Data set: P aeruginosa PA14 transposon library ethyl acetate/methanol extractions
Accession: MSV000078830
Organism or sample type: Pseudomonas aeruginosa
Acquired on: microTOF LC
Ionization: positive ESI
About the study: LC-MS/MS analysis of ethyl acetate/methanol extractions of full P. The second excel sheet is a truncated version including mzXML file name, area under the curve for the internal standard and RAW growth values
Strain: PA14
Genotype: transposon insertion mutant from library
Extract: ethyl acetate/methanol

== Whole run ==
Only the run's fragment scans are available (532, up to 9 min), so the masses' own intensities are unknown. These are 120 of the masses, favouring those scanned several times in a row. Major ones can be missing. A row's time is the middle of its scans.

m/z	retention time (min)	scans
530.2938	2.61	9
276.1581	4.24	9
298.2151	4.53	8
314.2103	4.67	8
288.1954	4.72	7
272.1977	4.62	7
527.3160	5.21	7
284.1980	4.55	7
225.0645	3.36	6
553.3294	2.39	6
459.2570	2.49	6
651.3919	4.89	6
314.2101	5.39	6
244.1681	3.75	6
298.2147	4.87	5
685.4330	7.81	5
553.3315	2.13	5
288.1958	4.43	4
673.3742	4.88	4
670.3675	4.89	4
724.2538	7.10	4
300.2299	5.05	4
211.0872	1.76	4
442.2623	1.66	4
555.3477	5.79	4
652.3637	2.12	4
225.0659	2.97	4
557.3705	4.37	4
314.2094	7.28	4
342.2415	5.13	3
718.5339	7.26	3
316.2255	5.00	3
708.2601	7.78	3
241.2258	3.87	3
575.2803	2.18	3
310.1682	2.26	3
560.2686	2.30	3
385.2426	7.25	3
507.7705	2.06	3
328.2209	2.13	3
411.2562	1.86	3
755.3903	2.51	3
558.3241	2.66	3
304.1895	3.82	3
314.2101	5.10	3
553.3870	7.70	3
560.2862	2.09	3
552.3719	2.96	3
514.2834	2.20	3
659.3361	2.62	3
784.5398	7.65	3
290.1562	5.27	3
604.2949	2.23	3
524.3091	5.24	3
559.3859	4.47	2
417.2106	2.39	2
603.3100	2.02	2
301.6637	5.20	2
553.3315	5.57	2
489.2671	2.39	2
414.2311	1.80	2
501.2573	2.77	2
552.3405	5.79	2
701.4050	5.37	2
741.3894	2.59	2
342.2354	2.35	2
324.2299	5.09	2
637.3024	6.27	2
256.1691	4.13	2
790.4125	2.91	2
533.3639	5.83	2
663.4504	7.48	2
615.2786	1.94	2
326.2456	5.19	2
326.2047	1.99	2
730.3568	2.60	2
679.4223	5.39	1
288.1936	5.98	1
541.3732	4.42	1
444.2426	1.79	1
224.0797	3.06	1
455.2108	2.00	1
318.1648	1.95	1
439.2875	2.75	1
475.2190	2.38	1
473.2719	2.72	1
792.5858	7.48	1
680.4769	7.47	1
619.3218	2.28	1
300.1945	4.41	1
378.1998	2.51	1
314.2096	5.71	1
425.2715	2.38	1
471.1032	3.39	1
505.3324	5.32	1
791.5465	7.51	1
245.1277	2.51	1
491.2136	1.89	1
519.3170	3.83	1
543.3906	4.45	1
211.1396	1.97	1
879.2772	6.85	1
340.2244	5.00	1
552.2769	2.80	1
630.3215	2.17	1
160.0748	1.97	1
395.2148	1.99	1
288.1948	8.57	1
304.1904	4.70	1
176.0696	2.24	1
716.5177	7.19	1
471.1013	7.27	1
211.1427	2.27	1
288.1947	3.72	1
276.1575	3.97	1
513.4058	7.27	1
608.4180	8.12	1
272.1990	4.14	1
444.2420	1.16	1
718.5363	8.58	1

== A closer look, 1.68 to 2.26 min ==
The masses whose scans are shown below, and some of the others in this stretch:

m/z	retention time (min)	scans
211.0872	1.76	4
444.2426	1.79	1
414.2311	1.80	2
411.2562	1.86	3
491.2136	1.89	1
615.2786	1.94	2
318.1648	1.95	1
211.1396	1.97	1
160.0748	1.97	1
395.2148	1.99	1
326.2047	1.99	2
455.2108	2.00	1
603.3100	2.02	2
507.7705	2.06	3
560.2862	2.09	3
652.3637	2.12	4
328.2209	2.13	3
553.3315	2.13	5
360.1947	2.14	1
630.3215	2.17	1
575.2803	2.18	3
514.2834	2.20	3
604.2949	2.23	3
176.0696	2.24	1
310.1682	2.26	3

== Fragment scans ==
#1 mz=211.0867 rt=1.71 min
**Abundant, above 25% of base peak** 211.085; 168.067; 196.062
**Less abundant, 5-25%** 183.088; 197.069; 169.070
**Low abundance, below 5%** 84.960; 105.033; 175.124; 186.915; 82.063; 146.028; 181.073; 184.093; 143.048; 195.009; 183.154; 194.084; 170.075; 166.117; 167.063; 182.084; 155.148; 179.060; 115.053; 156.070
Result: [M+H]+ of C13H10N2O, probably Pyocyanin, C[n+]1c2ccccc2nc2c([O-])cccc21. Class: Diazanaphthalenes.
Possible structures for C13H10N2O [M+H]+ (probability):
  Pyocyanin, C[n+]1c2ccccc2nc2c([O-])cccc21, p=0.88
  something else, p=0.12

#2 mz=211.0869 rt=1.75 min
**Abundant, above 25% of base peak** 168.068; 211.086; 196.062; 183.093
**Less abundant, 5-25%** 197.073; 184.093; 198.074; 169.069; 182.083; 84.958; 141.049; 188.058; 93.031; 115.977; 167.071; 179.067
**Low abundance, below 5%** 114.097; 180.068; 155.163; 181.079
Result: Peaks explained: 197.073 C12H9N2O+, 183.093 C12H11N2+. [M+H]+ of C13H10N2O, probably Pyocyanin, C[n+]1c2ccccc2nc2c([O-])cccc21. Class: Diazanaphthalenes.
Possible structures for C13H10N2O [M+H]+ (probability):
  Pyocyanin, C[n+]1c2ccccc2nc2c([O-])cccc21, p=0.87
  something else, p=0.13

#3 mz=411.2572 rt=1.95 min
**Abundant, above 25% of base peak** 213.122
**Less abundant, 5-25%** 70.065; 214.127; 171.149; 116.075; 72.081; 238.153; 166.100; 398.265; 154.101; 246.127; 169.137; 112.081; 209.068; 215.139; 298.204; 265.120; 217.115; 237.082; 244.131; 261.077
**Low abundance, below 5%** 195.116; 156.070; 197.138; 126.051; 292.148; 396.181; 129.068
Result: Ion formula probably C20H35N4O5+. This scan alone may not settle the call.
Possible structures for C20H34N4O5 [M+H]+ (probability):
  CC(C)C(N)C(=O)NC(C(=O)N1CCCC1C(=O)N1CCCC1C(=O)O)C(C)C, p=0.43
  something else, p=0.57

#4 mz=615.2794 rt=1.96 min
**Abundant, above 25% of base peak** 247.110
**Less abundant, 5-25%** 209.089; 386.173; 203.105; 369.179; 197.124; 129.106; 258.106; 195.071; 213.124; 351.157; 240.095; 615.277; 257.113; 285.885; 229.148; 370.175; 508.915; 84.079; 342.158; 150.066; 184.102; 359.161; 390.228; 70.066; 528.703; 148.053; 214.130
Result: Likely formula C26H42N6O9S ([M+H]+, ion C26H43N6O9S+). Class: Polypeptides. This scan alone may not settle the call.
Possible structures for C26H42N6O9S [M+H]+ (probability):
  CSCCC(NC(=O)C1CCCN1C(=O)C(CCC(=O)O)NC(=O)C(CCCCN)NC(=O)C1CCC(=O)N1)C(=O)O (in silico), p=0.19
  something else, p=0.81

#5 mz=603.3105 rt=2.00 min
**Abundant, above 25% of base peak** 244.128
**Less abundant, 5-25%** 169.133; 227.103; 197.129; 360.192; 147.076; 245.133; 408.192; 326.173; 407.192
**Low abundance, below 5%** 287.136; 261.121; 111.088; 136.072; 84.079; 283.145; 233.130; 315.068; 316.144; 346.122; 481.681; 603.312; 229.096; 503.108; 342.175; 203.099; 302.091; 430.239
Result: Ion formula probably C29H43N6O8+. This scan alone may not settle the call.
Possible structures for C29H42N6O8 [M+H]+ (probability):
  CC(C)C(N)C(=O)N1CCCC1C(=O)NC(Cc1ccc(O)cc1)C(=O)N1CCCC1C(=O)NC(CCC(N)=O)C(=O)O, p=0.24
  CC(C)C(NC(=O)C1CCCN1)C(=O)NC(Cc1ccc(O)cc1)C(=O)NC(CCC(N)=O)C(=O)N1CCCC1C(=O)O (in silico), p=0.04
  something else, p=0.72

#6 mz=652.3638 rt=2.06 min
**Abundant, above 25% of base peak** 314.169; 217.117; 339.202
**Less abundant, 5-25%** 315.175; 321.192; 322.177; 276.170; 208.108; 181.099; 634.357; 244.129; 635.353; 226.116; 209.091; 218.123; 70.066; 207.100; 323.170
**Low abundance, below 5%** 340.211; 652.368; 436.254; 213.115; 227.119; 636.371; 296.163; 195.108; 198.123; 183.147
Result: Likely formula C30H49N7O9 ([M+H]+, ion C30H50N7O9+). Class: Polypeptides.
Possible structures for C30H49N7O9 [M+H]+ (probability):
  CC(C)CC(NC(=O)C1CCCN1C(=O)C(N)CCC(N)=O)C(=O)N1CCCC1C(=O)N1CCCC1C(=O)NC(C(=O)O)C(C)O (in silico), p=0.13
  something else, p=0.87

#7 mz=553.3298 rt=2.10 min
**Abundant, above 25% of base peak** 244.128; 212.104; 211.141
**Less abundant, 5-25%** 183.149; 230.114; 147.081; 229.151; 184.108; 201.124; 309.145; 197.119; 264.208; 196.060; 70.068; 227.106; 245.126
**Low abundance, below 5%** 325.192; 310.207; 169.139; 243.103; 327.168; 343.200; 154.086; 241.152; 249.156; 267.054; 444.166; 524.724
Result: Tentatively CC(C)CC(N)C(=O)N1CCCC1C(=O)NC(C(=O)N1CCCC1C(=O)NC(CCC(N)=O)C(=O)O)C(C)C or a related isomer (C26H44N6O7, [M+H]+).
Possible structures for C26H44N6O7 [M+H]+ (probability):
  CC(C)CC(N)C(=O)N1CCCC1C(=O)NC(C(=O)N1CCCC1C(=O)NC(CCC(N)=O)C(=O)O)C(C)C, p=0.43
  CCC(C)C(N)C(=O)N1CCCC1C(=O)NC(C(=O)N1CCCC1C(=O)NC(CCC(N)=O)C(=O)O)C(C)C (in silico), p=0.07
  something else, p=0.50

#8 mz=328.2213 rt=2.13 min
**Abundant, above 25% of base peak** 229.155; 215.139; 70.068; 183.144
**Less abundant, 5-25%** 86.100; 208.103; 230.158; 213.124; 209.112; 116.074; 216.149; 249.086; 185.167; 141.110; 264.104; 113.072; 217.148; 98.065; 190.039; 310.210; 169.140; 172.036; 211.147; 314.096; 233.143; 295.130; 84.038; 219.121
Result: Assigned ions: 229.155 C11H21N2O3+, 215.139 C10H19N2O3+, 213.124 C10H17N2O3+. Likely formula C16H29N3O4 ([M+H]+, ion C16H30N3O4+).
Possible structures for C16H29N3O4 [M+H]+ (probability):
  Ile-Pro-Val, CCC(C)C(N)C(=O)N1CCCC1C(=O)NC(C(=O)O)C(C)C, p=0.22
  CCC(C)C(NC(=O)C1CCCN1C(=O)C(N)C(C)C)C(=O)O, p=0.12
  Diprotin B, CC(C)CC(NC(=O)C1CCCN1C(=O)C(N)C(C)C)C(=O)O, p=0.07
  Leu-Pro-Val, CC(C)CC(N)C(=O)N1CCCC1C(=O)NC(C(=O)O)C(C)C, p=0.06
  something else, p=0.53

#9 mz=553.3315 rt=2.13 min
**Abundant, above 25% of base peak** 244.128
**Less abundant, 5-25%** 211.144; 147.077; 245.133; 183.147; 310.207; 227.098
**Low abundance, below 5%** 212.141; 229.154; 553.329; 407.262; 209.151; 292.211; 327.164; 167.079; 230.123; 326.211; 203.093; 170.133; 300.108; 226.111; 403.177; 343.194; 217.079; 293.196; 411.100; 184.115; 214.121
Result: Likely formula C26H44N6O7 ([M+H]+, ion C26H45N6O7+). This scan alone may not settle the call.
Possible structures for C26H44N6O7 [M+H]+ (probability):
  CC(C)CC(N)C(=O)N1CCCC1C(=O)NC(C(=O)N1CCCC1C(=O)NC(CCC(N)=O)C(=O)O)C(C)C, p=0.39
  CCC(C)C(N)C(=O)N1CCCC1C(=O)NC(C(=O)N1CCCC1C(=O)NC(CCC(N)=O)C(=O)O)C(C)C (in silico), p=0.05
  something else, p=0.56

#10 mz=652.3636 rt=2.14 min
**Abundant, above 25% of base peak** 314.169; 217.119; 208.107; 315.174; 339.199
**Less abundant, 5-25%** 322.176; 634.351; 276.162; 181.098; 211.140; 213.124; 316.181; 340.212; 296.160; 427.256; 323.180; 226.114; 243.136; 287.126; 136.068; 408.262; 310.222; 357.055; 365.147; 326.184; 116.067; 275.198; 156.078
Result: Ion formula probably C30H50N7O9+. This scan alone may not settle the call.

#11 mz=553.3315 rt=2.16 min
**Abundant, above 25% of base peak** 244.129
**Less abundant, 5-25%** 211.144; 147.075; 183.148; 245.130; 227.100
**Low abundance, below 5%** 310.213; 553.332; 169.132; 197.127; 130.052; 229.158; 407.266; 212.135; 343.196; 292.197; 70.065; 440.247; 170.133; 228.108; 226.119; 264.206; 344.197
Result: Tentatively CC(C)CC(N)C(=O)N1CCCC1C(=O)NC(C(=O)N1CCCC1C(=O)NC(CCC(N)=O)C(=O)O)C(C)C or a related isomer (C26H44N6O7, [M+H]+).

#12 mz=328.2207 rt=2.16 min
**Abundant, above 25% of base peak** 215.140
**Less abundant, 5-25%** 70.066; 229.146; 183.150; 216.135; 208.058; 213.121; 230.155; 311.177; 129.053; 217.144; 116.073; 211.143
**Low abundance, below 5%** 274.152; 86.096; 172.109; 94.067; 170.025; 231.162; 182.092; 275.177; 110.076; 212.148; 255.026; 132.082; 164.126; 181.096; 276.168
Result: Assigned ions: 215.140 C10H19N2O3+, 70.066 C4H8N+. Ion formula probably C16H30N3O4+.
Possible structures for C16H29N3O4 [M+H]+ (probability):
  Ile-Pro-Val, CCC(C)C(N)C(=O)N1CCCC1C(=O)NC(C(=O)O)C(C)C, p=0.39
  Leu-Pro-Val, CC(C)CC(N)C(=O)N1CCCC1C(=O)NC(C(=O)O)C(C)C, p=0.04
  something else, p=0.57

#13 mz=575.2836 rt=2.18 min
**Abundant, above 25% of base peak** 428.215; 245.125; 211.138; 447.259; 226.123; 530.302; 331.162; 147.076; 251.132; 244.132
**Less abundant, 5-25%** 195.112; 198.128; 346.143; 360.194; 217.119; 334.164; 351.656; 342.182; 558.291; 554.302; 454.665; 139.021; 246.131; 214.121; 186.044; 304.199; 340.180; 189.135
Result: Tentatively NC(=O)CCC(NC(=O)C1CCCN1C(=O)C1CCCN1C(=O)C(N)Cc1ccccc1)C(=O)NC(CO)C(=O)O or a related isomer (C27H38N6O8, [M+H]+). Class: Polypeptides. This scan alone may not settle the call.

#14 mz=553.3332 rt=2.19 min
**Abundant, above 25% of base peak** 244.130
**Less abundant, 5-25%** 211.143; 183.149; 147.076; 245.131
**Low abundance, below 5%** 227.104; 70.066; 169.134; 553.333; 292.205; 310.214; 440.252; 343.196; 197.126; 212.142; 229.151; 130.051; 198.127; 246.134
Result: Tentatively CC(C)CC(N)C(=O)N1CCCC1C(=O)NC(C(=O)N1CCCC1C(=O)NC(CCC(N)=O)C(=O)O)C(C)C or a related isomer (C26H44N6O7, [M+H]+).

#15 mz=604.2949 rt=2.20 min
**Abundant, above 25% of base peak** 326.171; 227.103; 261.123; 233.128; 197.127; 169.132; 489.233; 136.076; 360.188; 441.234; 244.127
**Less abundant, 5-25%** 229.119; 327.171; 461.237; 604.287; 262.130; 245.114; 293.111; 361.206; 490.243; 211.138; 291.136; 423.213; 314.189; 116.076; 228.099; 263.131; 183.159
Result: Assigned product ions: 261.123 C14H17N2O3+, 233.128 C13H17N2O2+, 227.103 C10H15N2O4+. [M+H]+ of C29H41N5O9; probably beta-casochemotide-1, CC(C)C(NC(=O)C1CCCN1C(=O)C(N)Cc1ccc(O)cc1)C(=O)NC(CCC(=O)O)C(=O)N1CCCC1C(=O)O or a near isomer. Class: Polypeptides.

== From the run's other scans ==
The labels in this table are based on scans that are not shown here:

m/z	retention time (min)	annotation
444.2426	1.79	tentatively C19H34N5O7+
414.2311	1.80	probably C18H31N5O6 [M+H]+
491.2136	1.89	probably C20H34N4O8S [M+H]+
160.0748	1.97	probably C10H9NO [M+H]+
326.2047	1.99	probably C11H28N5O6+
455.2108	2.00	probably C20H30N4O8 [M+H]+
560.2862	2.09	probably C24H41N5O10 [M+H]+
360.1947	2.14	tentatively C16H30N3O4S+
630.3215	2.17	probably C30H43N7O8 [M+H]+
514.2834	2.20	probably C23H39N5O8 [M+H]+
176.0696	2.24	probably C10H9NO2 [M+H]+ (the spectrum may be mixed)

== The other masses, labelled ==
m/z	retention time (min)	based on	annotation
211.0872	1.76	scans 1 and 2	likely Pyocyanin, C13H10N2O [M+H]+
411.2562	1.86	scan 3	tentatively C20H35N4O5+
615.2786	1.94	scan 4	probably C26H42N6O9S [M+H]+
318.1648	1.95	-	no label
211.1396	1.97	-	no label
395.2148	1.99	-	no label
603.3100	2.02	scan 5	tentatively C29H43N6O8+
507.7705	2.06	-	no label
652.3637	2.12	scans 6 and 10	probably C30H49N7O9 [M+H]+
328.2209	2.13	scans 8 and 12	probably C16H29N3O4 [M+H]+
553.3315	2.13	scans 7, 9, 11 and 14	tentatively CC(C)CC(N)C(=O)N1CCCC1C(=O)NC(C(=O)N1CCCC1C(=O)NC(CCC(N)=O)C(=O)O)C(C)C or an isomer, C26H44N6O7 [M+H]+
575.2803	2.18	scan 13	tentatively NC(=O)CCC(NC(=O)C1CCCN1C(=O)C1CCCN1C(=O)C(N)Cc1ccccc1)C(=O)NC(CO)C(=O)O or an isomer, C27H38N6O8 [M+H]+
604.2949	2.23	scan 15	likely beta-casochemotide-1 or an isomer, C29H41N5O9 [M+H]+
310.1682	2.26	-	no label